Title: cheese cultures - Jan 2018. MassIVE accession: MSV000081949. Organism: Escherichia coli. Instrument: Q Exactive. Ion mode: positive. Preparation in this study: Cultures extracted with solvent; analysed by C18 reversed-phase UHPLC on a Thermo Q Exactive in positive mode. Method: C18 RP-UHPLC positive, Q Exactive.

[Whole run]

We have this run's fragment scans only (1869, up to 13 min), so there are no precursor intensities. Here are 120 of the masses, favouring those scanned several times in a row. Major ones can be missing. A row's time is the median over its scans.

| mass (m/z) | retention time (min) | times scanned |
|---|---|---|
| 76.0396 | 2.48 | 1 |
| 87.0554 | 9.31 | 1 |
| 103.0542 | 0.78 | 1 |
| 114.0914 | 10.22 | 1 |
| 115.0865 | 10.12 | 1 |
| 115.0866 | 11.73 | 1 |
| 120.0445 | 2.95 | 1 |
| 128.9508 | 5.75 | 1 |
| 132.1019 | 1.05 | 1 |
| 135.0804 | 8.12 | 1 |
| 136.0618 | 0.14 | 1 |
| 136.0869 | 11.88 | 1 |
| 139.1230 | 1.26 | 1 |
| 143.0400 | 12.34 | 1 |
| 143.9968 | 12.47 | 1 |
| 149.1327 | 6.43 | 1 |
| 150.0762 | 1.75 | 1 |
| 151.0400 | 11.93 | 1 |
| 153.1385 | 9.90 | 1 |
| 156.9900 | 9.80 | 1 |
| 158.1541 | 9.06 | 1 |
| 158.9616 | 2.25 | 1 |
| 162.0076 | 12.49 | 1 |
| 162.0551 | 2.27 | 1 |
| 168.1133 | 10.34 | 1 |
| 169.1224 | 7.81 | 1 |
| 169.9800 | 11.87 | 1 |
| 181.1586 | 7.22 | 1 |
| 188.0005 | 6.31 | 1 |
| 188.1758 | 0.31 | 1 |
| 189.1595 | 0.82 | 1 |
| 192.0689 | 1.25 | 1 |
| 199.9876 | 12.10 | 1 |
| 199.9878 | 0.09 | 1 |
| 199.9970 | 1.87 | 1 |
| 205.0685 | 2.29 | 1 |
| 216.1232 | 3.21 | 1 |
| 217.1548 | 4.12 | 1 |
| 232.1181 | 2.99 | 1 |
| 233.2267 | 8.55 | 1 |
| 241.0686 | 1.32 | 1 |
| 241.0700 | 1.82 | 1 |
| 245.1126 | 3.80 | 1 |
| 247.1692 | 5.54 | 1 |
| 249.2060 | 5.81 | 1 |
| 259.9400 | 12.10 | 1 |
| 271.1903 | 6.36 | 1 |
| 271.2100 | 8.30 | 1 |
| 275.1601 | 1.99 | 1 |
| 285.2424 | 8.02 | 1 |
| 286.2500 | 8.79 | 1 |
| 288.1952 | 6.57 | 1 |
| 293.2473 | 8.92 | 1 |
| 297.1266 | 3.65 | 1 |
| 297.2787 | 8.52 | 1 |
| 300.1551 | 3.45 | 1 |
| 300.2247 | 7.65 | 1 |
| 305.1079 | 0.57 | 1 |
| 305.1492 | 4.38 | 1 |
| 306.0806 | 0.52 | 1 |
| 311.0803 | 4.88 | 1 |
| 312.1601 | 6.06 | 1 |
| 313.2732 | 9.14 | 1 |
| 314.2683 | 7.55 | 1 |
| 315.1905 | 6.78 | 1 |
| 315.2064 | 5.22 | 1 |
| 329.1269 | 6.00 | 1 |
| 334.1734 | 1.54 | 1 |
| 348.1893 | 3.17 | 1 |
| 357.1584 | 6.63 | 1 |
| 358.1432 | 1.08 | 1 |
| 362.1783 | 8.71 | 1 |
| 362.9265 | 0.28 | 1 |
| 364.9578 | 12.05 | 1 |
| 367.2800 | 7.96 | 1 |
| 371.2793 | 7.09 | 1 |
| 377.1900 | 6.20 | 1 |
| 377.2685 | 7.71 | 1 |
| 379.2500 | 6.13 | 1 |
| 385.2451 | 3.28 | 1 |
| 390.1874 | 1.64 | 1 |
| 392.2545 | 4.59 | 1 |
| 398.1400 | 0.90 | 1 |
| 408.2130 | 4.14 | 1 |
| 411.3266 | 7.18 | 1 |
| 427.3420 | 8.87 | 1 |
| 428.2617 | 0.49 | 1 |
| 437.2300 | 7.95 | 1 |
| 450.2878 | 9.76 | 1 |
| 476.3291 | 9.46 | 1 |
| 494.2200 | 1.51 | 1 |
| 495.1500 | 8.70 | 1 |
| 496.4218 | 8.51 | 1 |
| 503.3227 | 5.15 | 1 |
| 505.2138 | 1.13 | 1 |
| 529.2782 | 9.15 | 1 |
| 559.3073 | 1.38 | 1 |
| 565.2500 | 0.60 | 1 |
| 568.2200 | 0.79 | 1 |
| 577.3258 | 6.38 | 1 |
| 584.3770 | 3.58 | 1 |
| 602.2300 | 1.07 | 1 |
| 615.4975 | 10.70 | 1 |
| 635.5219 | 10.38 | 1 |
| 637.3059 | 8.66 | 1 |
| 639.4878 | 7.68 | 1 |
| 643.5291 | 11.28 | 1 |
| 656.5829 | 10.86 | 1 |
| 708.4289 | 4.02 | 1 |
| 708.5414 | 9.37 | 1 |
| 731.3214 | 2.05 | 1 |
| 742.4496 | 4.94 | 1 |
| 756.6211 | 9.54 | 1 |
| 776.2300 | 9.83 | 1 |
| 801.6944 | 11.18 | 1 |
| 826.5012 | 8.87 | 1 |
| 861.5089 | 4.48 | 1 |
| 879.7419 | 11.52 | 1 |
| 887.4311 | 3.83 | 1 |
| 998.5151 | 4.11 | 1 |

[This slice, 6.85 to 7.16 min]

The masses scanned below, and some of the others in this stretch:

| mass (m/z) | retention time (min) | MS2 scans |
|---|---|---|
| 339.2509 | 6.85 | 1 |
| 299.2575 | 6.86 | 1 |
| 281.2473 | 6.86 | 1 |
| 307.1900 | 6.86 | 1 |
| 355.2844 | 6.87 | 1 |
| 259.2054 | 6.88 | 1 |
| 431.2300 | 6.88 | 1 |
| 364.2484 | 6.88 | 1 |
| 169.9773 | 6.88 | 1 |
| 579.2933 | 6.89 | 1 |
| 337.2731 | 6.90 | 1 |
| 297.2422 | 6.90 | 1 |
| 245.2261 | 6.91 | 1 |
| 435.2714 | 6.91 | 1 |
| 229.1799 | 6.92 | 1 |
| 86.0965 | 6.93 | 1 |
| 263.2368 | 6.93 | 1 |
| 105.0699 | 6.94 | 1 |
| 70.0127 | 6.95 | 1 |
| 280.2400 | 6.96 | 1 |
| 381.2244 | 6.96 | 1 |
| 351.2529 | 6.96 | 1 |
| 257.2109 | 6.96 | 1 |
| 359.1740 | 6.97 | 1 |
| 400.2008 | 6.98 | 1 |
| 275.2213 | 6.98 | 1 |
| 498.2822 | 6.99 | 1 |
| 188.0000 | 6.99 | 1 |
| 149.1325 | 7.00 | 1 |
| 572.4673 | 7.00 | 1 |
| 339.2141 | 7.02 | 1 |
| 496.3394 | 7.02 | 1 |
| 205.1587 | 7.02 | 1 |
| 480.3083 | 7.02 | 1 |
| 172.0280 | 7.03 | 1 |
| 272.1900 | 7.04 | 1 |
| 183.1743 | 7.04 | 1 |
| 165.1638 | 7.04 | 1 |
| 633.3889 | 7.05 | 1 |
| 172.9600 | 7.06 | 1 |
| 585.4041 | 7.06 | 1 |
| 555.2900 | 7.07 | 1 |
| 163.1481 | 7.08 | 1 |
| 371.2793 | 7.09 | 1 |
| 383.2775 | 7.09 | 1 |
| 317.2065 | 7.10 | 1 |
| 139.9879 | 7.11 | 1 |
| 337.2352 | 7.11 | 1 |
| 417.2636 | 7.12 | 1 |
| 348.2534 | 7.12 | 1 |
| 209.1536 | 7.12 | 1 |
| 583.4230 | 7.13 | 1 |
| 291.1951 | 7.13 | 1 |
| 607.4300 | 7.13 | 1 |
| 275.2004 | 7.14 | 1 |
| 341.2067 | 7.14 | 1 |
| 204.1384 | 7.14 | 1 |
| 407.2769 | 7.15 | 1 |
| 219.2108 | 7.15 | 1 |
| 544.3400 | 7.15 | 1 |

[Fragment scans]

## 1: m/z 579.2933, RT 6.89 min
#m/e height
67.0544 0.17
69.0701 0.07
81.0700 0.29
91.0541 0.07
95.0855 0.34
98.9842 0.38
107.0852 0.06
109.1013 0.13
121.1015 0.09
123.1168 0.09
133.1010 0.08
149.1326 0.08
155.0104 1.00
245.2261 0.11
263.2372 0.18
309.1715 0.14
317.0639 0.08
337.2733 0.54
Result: Tentative composition C27H48O11P+. (p = 0.81). Class: Glycerophospholipids.
Assigned peaks: 67.0544 = C5H7+; 69.0701 = C5H9+; 81.0700 = C6H9+; 91.0541 = C7H7+; 95.0855 = C7H11+; 98.9842 = H4O4P+; 107.0852 = C8H11+; 109.1013 = C8H13+; 121.1015 = C9H13+; 123.1168 = C9H15+; 133.1010 = C10H13+; 149.1326 = C11H17+; 155.0104 = C3H8O5P+; 245.2261 = C18H29+; 263.2372 = C18H31O+; 317.0639 = C9H18O10P+; 337.2733 = C21H37O3+

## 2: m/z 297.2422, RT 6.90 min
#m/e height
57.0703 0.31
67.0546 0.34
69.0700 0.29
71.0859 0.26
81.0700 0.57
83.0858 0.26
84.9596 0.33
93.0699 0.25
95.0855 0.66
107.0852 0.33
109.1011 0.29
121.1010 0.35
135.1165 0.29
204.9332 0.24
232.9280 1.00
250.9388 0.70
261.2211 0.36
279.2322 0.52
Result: Composition C18H33O3+; not identified further. (p = 1.00).
Assigned peaks: 57.0703 = C4H9+; 67.0546 = C5H7+; 69.0700 = C5H9+; 71.0859 = C5H11+; 81.0700 = C6H9+; 83.0858 = C6H11+; 93.0699 = C7H9+; 95.0855 = C7H11+; 107.0852 = C8H11+; 109.1011 = C8H13+; 121.1010 = C9H13+; 135.1165 = C10H15+; 261.2211 = C18H29O+; 279.2322 = C18H31O2+

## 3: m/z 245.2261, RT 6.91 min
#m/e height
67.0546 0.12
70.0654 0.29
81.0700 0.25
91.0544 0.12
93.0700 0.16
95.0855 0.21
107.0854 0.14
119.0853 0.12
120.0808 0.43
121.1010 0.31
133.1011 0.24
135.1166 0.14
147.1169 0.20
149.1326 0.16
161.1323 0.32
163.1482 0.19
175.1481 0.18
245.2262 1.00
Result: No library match. No confident formula. Fragments with one fitting formula: 163.1482 C12H19+, 161.1323 C12H17+, 149.1326 C11H17+, 147.1169 C11H15+, 135.1166 C10H15+, 133.1011 C10H13+, 121.1010 C9H13+, 119.0853 C9H11+, 107.0854 C8H11+, 95.0855 C7H11+, 93.0700 C7H9+, 91.0544 C7H7+, 81.0700 C6H9+, 67.0546 C5H7+.

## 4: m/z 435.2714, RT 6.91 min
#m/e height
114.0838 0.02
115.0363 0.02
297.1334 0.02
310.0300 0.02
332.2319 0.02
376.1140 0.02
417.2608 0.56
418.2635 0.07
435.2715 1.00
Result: Tentative composition C23H40NaO6+. (p = 0.65).
Assigned peaks: 417.2608 = C23H38NaO5+; 435.2715 = C23H40NaO6+ (precursor)

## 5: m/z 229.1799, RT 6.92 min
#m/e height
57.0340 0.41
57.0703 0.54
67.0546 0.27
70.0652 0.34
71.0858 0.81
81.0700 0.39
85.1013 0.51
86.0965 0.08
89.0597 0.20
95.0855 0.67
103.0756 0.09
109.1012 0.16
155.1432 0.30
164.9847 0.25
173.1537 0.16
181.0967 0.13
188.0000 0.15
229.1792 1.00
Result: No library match. No confident formula. Fragments with one fitting formula: 173.1537 C10H21O2+, 155.1432 C10H19O+, 109.1012 C8H13+, 103.0756 C5H11O2+, 95.0855 C7H11+, 89.0597 C4H9O2+, 85.1013 C6H13+, 81.0700 C6H9+, 71.0858 C5H11+, 67.0546 C5H7+, 57.0703 C4H9+, 57.0340 C3H5O+.

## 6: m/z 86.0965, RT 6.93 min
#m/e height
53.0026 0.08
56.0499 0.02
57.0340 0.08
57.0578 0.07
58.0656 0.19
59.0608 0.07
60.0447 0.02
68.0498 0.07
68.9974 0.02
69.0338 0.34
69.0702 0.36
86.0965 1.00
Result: C5H12N+; most likely C5H11N as [M+H]+. No structure assigned.

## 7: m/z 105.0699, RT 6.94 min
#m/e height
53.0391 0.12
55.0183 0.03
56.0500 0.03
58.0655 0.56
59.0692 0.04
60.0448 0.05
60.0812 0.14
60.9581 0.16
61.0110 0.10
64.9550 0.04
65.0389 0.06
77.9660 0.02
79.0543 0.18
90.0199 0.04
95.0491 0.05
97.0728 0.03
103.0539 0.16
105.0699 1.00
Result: Tentative composition C8H9+.

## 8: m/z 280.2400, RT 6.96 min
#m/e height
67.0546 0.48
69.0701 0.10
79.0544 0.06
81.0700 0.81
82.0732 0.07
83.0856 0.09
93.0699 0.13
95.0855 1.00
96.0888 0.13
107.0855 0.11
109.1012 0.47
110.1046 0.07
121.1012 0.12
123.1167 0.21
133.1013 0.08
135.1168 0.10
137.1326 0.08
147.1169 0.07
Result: Tentative composition C16H35KN+. Another ion of the same compound would help confirm this.

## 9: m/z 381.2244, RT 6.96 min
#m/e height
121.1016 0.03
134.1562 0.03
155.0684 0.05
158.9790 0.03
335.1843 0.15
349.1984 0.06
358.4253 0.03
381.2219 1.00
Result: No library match. Candidate ion formulas, none certain: C19H34NaO6+, score 0.12. Neutral losses: CH4O to 349.1984. Fragments with one fitting formula: 121.1016 C9H13+.

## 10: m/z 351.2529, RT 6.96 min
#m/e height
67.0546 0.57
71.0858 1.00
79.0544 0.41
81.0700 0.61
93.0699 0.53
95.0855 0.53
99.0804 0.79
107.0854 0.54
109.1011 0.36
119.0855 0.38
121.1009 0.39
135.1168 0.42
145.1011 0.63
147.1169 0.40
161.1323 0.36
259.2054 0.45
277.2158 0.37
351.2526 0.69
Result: Composition C21H35O4+; not identified further. (p = 1.00).
Assigned peaks: 67.0546 = C5H7+; 71.0858 = C5H11+; 79.0544 = C6H7+; 81.0700 = C6H9+; 93.0699 = C7H9+; 95.0855 = C7H11+; 99.0804 = C6H11O+; 107.0854 = C8H11+; 109.1011 = C8H13+; 119.0855 = C9H11+; 121.1009 = C9H13+; 135.1168 = C10H15+; 145.1011 = C11H13+; 147.1169 = C11H15+; 161.1323 = C12H17+; 259.2054 = C18H27O+; 277.2158 = C18H29O2+; 351.2526 = C21H35O4+ (precursor)

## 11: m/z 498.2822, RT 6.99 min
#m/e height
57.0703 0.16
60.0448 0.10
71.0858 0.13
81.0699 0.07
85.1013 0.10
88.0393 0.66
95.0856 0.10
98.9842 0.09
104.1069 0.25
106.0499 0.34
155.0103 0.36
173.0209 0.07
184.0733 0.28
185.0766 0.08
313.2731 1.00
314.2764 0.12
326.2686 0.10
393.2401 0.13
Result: A weak lead: LPS 16:0, C22H44NO9P, [M+H]+. (p = 0.61).
Assigned peaks: 57.0703 = C4H9+; 60.0448 = C2H6NO+; 71.0858 = C5H11+; 81.0699 = C6H9+; 85.1013 = C6H13+; 88.0393 = C3H6NO2+; 95.0856 = C7H11+; 98.9842 = H4O4P+; 104.1069 = C5H14NO+; 106.0499 = C3H8NO3+; 155.0103 = C3H8O5P+; 173.0209 = C3H10O6P+; 184.0733 = C5H15NO4P+; 313.2731 = C19H37O3+; 326.2686 = C19H36NO3+; 393.2401 = C19H38O6P+

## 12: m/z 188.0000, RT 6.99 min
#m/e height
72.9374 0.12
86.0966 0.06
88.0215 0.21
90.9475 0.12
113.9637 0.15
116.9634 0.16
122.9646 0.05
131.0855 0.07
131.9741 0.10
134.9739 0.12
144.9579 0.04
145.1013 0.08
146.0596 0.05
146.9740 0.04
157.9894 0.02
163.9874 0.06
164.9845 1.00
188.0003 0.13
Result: Likely inorganic or metal-containing ion. (p = 0.80)

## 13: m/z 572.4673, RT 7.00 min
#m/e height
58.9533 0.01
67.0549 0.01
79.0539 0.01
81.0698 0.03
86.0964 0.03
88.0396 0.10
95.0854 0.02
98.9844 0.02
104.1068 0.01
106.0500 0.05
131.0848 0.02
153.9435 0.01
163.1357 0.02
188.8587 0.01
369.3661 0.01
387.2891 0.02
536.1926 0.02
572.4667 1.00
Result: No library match. Candidate ion formulas, none certain: C36H62NO4+, score 0.76. Under C36H62NO4+: assigned ions: 387.2891 C25H39O3+, 131.0848 C10H11+, 95.0854 C7H11+, 81.0698 C6H9+, 79.0539 C6H7+, 67.0549 C5H7+.

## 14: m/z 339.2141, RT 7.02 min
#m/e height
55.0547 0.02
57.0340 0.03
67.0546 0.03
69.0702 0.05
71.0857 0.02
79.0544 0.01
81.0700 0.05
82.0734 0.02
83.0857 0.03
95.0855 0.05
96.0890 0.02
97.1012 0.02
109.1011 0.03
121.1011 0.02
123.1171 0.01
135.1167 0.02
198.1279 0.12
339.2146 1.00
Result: Tentative composition C17H32NaO5+. Another ion of the same compound would help confirm this. (p = 0.76).
Assigned peaks: 55.0547 = C4H7+; 57.0340 = C3H5O+; 67.0546 = C5H7+; 69.0702 = C5H9+; 71.0857 = C5H11+; 79.0544 = C6H7+; 81.0700 = C6H9+; 83.0857 = C6H11+; 95.0855 = C7H11+; 97.1012 = C7H13+; 109.1011 = C8H13+; 121.1011 = C9H13+; 123.1171 = C9H15+; 135.1167 = C10H15+; 339.2146 = C17H32NaO5+ (precursor)

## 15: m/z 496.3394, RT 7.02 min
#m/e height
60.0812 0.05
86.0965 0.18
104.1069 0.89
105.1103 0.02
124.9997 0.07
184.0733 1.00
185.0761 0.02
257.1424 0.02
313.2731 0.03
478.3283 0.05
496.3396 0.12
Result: Fragments are those of a lysophosphatidylcholine. Mass fits LPC 16:0, C24H50NO7P, as [M+H]+. Branching and the place of the chain on the backbone are not determined.
Assigned peaks: 60.0812 = C3H10N+; 86.0965 = C5H12N+; 104.1069 = C5H14NO+; 124.9997 = C2H6O4P+; 184.0733 = C5H15NO4P+; 478.3283 = C24H49NO6P+; 496.3396 = C24H51NO7P+ (precursor)

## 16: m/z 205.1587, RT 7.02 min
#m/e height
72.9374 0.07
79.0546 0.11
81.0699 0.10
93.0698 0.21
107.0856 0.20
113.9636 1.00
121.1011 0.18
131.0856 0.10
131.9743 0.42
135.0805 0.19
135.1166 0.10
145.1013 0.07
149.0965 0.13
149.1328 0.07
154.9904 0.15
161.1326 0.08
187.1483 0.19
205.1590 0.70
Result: Composition C14H21O+; not identified further.

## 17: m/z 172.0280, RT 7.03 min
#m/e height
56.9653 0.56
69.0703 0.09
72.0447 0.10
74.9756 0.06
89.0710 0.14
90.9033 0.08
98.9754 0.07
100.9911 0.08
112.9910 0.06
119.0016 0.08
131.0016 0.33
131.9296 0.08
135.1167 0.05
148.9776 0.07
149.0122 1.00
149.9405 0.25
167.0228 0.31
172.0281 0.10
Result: Reads as calcium adduct ion (CaC6H9N2Na+). (p = 0.75)

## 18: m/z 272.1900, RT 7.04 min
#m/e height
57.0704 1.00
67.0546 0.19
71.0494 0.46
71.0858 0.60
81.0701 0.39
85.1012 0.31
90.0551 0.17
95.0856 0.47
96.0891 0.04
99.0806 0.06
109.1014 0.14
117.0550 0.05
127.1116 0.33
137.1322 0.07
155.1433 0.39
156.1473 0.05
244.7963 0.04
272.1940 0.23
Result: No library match. No confident formula. Fragments with one fitting formula: 137.1322 C10H17+, 109.1014 C8H13+, 95.0856 C7H11+, 85.1012 C6H13+, 81.0701 C6H9+, 71.0858 C5H11+, 71.0494 C4H7O+, 67.0546 C5H7+, 57.0704 C4H9+.

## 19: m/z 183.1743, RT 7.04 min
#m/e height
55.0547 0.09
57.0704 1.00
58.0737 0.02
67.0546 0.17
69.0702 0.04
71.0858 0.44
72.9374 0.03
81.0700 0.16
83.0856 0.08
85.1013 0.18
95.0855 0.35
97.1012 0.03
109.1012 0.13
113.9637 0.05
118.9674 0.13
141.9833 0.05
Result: Likely Dodecanoic acid, CCCCCCCCCCCC(=O)O or a close isomer (C12H24O2, [M+H-H2O]+). (p = 0.72). Class: Fatty Acyls.
Assigned peaks: 55.0547 = C4H7+; 57.0704 = C4H9+; 67.0546 = C5H7+; 71.0858 = C5H11+; 81.0700 = C6H9+; 83.0856 = C6H11+; 85.1013 = C6H13+; 95.0855 = C7H11+; 109.1012 = C8H13+

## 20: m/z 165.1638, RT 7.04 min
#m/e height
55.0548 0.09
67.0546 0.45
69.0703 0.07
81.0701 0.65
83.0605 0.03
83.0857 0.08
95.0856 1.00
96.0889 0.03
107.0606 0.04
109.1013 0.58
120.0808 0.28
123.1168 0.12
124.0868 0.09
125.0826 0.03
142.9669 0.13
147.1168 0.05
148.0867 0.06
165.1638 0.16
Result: Comes out with scan 19, and the two masses fit one molecule, C12H24O2, as [M+H-H2O]+ there and [M+H-2H2O]+ here. Going by this scan only: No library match. Candidate ion formulas, none certain: C12H21+, score 0.81. Under C12H21+: peaks explained: 123.1168 C9H15+, 109.1013 C8H13+, 95.0856 C7H11+, 83.0857 C6H11+, 81.0701 C6H9+, 69.0703 C5H9+, 67.0546 C5H7+, 55.0548 C4H7+. Neutral losses: C3H6 to 123.1168, C4H8 to 109.1013.

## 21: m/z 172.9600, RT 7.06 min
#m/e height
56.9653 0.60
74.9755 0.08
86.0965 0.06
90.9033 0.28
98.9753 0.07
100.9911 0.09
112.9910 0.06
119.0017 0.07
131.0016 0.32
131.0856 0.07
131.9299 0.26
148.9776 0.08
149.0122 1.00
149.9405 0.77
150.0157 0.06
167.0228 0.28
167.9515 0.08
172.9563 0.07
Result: Likely inorganic or metal-containing ion. (p = 0.80)

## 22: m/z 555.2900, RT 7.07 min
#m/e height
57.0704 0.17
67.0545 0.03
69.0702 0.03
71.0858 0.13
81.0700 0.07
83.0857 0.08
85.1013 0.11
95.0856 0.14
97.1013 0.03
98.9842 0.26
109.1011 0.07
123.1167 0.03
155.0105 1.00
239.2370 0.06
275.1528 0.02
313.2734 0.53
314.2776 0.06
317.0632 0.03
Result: Probably LPI 16:0, C25H49O12P, as [M+H-H2O]+. (p = 0.83).
Assigned peaks: 57.0704 = C4H9+; 71.0858 = C5H11+; 81.0700 = C6H9+; 83.0857 = C6H11+; 85.1013 = C6H13+; 95.0856 = C7H11+; 98.9842 = H4O4P+; 109.1011 = C8H13+; 155.0105 = C3H8O5P+; 239.2370 = C16H31O+; 313.2734 = C19H37O3+

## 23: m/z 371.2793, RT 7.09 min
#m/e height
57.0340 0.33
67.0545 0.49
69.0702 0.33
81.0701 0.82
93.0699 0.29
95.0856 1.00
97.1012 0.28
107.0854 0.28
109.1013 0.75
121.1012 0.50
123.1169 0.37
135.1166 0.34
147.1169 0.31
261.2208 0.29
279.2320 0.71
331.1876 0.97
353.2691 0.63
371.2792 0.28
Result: Composition C21H39O5+; not identified further. (p = 0.99).
Assigned peaks: 57.0340 = C3H5O+; 67.0545 = C5H7+; 69.0702 = C5H9+; 81.0701 = C6H9+; 93.0699 = C7H9+; 95.0856 = C7H11+; 97.1012 = C7H13+; 107.0854 = C8H11+; 109.1013 = C8H13+; 121.1012 = C9H13+; 123.1169 = C9H15+; 135.1166 = C10H15+; 147.1169 = C11H15+; 261.2208 = C18H29O+; 279.2320 = C18H31O2+; 353.2691 = C21H37O4+; 371.2792 = C21H39O5+ (precursor)

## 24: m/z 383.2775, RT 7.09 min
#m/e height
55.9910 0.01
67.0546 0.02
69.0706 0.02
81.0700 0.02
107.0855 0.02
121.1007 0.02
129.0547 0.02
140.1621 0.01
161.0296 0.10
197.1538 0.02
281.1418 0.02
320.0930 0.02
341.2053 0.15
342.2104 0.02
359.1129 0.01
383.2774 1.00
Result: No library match. No confident formula. Fragments with one fitting formula: 129.0547 C6H9O3+, 121.1007 C9H13+, 107.0855 C8H11+, 81.0700 C6H9+, 69.0706 C5H9+, 67.0546 C5H7+.

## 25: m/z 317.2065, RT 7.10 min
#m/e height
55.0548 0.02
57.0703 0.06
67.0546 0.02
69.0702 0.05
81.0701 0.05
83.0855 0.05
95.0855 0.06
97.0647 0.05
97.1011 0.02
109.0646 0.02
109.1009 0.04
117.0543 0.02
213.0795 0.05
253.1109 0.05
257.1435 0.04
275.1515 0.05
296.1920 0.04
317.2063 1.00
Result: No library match. Candidate ion formulas, none certain: C15H29N2O5+, score 0.12. Fragments with one fitting formula: 117.0543 C5H9O3+, 109.1009 C8H13+, 109.0646 C7H9O+, 97.1011 C7H13+, 97.0647 C6H9O+, 95.0855 C7H11+, 83.0855 C6H11+, 81.0701 C6H9+, 69.0702 C5H9+, 67.0546 C5H7+, 57.0703 C4H9+, 55.0548 C4H7+.

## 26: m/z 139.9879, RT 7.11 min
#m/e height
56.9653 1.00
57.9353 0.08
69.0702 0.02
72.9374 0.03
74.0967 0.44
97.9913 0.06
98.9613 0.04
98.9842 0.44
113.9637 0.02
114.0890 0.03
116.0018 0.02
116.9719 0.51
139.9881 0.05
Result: Likely inorganic or metal-containing ion. A better scan would help confirm this. (p = 0.78)

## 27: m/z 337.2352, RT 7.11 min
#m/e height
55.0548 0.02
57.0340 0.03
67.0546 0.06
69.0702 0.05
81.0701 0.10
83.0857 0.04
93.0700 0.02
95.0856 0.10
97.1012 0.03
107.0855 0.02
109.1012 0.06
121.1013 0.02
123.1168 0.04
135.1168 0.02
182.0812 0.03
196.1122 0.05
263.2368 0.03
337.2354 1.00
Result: Tentative composition C18H34NaO4+. (p = 0.53).
Assigned peaks: 55.0548 = C4H7+; 57.0340 = C3H5O+; 67.0546 = C5H7+; 69.0702 = C5H9+; 81.0701 = C6H9+; 83.0857 = C6H11+; 93.0700 = C7H9+; 95.0856 = C7H11+; 97.1012 = C7H13+; 107.0855 = C8H11+; 109.1012 = C8H13+; 121.1013 = C9H13+; 123.1168 = C9H15+; 135.1168 = C10H15+; 263.2368 = C18H31O+; 337.2354 = C18H34NaO4+ (precursor)

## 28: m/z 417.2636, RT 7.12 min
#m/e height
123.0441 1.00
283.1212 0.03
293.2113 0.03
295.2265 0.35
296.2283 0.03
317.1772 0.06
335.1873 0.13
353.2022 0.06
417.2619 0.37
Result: Tentative composition C25H37O5+. Another ion of the same compound would help confirm this. (p = 0.65).
Assigned peaks: 123.0441 = C7H7O2+; 295.2265 = C18H31O3+; 417.2619 = C25H37O5+ (precursor)

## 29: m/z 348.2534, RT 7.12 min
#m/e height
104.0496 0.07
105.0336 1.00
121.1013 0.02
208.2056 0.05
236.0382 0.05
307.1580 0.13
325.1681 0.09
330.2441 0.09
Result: Composition C21H34NO3+; not identified further. (p = 0.99). Class: Benzene and substituted derivatives.
Assigned peaks: 104.0496 = C7H6N+; 105.0336 = C7H5O+; 208.2056 = C14H26N+; 330.2441 = C21H32NO2+

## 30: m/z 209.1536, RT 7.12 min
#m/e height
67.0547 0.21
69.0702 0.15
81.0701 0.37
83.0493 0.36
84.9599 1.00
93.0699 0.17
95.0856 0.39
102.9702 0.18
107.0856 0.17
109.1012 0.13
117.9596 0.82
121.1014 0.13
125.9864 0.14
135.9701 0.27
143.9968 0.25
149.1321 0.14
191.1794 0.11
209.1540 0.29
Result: Composition C13H21O2+; not identified further.

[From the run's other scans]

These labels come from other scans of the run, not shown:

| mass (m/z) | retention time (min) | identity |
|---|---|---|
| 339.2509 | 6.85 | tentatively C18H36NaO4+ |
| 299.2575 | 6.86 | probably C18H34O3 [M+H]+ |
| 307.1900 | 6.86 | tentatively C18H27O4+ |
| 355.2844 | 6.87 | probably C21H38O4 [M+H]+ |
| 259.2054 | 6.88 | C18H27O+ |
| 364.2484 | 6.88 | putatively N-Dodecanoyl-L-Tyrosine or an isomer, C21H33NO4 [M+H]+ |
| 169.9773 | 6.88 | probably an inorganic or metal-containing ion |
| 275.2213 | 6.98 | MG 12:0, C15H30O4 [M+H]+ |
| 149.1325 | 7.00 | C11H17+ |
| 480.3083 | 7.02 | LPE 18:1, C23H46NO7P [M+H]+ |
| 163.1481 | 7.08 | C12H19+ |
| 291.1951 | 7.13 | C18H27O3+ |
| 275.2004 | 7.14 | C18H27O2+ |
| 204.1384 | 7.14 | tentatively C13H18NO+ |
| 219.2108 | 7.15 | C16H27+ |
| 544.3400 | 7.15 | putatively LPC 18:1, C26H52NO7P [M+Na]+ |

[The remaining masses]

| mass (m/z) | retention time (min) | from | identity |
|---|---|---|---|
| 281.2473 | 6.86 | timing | probably [M+H-H2O]+ of the molecule that gives 299.2575 (C18H34O3) |
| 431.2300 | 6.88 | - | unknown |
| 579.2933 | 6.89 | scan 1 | tentatively C27H48O11P+ |
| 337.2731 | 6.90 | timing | probably [M+H-H2O]+ of the molecule that gives 355.2844 (C21H38O4) |
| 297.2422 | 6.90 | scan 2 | C18H33O3+, in a PEG-type series, so probably a contaminant |
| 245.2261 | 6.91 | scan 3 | unknown |
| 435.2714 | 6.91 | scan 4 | tentatively C23H40NaO6+ |
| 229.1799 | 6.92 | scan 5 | unknown |
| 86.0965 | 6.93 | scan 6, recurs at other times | probably C5H11N [M+H]+ (perhaps background, or a peak's tail) |
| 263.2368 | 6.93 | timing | probably [M+H-2H2O]+ of the molecule that gives 299.2575 (C18H34O3) |
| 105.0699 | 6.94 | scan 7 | tentatively C8H9+ |
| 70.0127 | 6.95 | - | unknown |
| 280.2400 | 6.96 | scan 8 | tentatively C16H35KN+ |
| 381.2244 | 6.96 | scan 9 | unknown |
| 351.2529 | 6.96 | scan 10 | C21H35O4+ |
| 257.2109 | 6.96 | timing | probably [M+H-H2O]+ of the molecule that gives 275.2213 (MG 12:0) |
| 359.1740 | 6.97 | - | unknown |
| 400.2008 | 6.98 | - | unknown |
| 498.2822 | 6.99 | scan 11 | tentatively LPS 16:0, C22H44NO9P [M+H]+ |
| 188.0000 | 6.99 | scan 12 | probably an inorganic or metal-containing ion |
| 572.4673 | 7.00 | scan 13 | unknown |
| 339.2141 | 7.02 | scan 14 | tentatively C17H32NaO5+ |
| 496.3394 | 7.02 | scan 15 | LPC 16:0, C24H50NO7P [M+H]+ |
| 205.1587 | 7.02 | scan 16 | probably C14H21O+ |
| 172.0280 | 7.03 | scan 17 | probably a calcium adduct ion |
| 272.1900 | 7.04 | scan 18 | unknown |
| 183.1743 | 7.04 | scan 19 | likely Dodecanoic acid or an isomer, C12H24O2 [M+H-H2O]+ |
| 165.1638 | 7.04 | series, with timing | probably [M+H-2H2O]+ of the molecule that gives 183.1743 (likely Dodecanoic acid or an isomer) |
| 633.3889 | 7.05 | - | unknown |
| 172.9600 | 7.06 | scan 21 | probably an inorganic or metal-containing ion |
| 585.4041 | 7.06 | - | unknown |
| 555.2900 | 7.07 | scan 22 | likely LPI 16:0, C25H49O12P [M+H-H2O]+ |
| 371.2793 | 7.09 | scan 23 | C21H39O5+ |
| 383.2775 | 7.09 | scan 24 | unknown |
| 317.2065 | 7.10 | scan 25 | unknown |
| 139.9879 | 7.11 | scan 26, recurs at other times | probably an inorganic or metal-containing ion (perhaps background, or a peak's tail) |
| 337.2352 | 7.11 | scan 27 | tentatively C18H34NaO4+ |
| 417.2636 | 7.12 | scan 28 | tentatively C25H37O5+ |
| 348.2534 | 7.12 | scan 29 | C21H34NO3+ |
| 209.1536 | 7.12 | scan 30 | probably C13H21O2+ |
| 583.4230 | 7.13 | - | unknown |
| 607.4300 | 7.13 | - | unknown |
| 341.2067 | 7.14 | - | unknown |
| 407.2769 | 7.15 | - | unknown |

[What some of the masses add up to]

- At 6.86 min, 3 masses probably come from one molecule, C18H34O3: 299.2575 [M+H]+, 281.2473 [M+H-H2O]+ and 263.2368 [M+H-2H2O]+.
- At 6.87 min, 2 masses probably come from one molecule, C21H38O4: 355.2844 [M+H]+ and 337.2731 [M+H-H2O]+.
- At 6.98 min, 2 masses probably come from one molecule, MG 12:0 (C15H30O4): 275.2213 [M+H]+ and 257.2109 [M+H-H2O]+.
- At 7.04 min, 2 masses probably come from one molecule, likely Dodecanoic acid or an isomer (C12H24O2): 183.1743 [M+H-H2O]+ and 165.1638 [M+H-2H2O]+.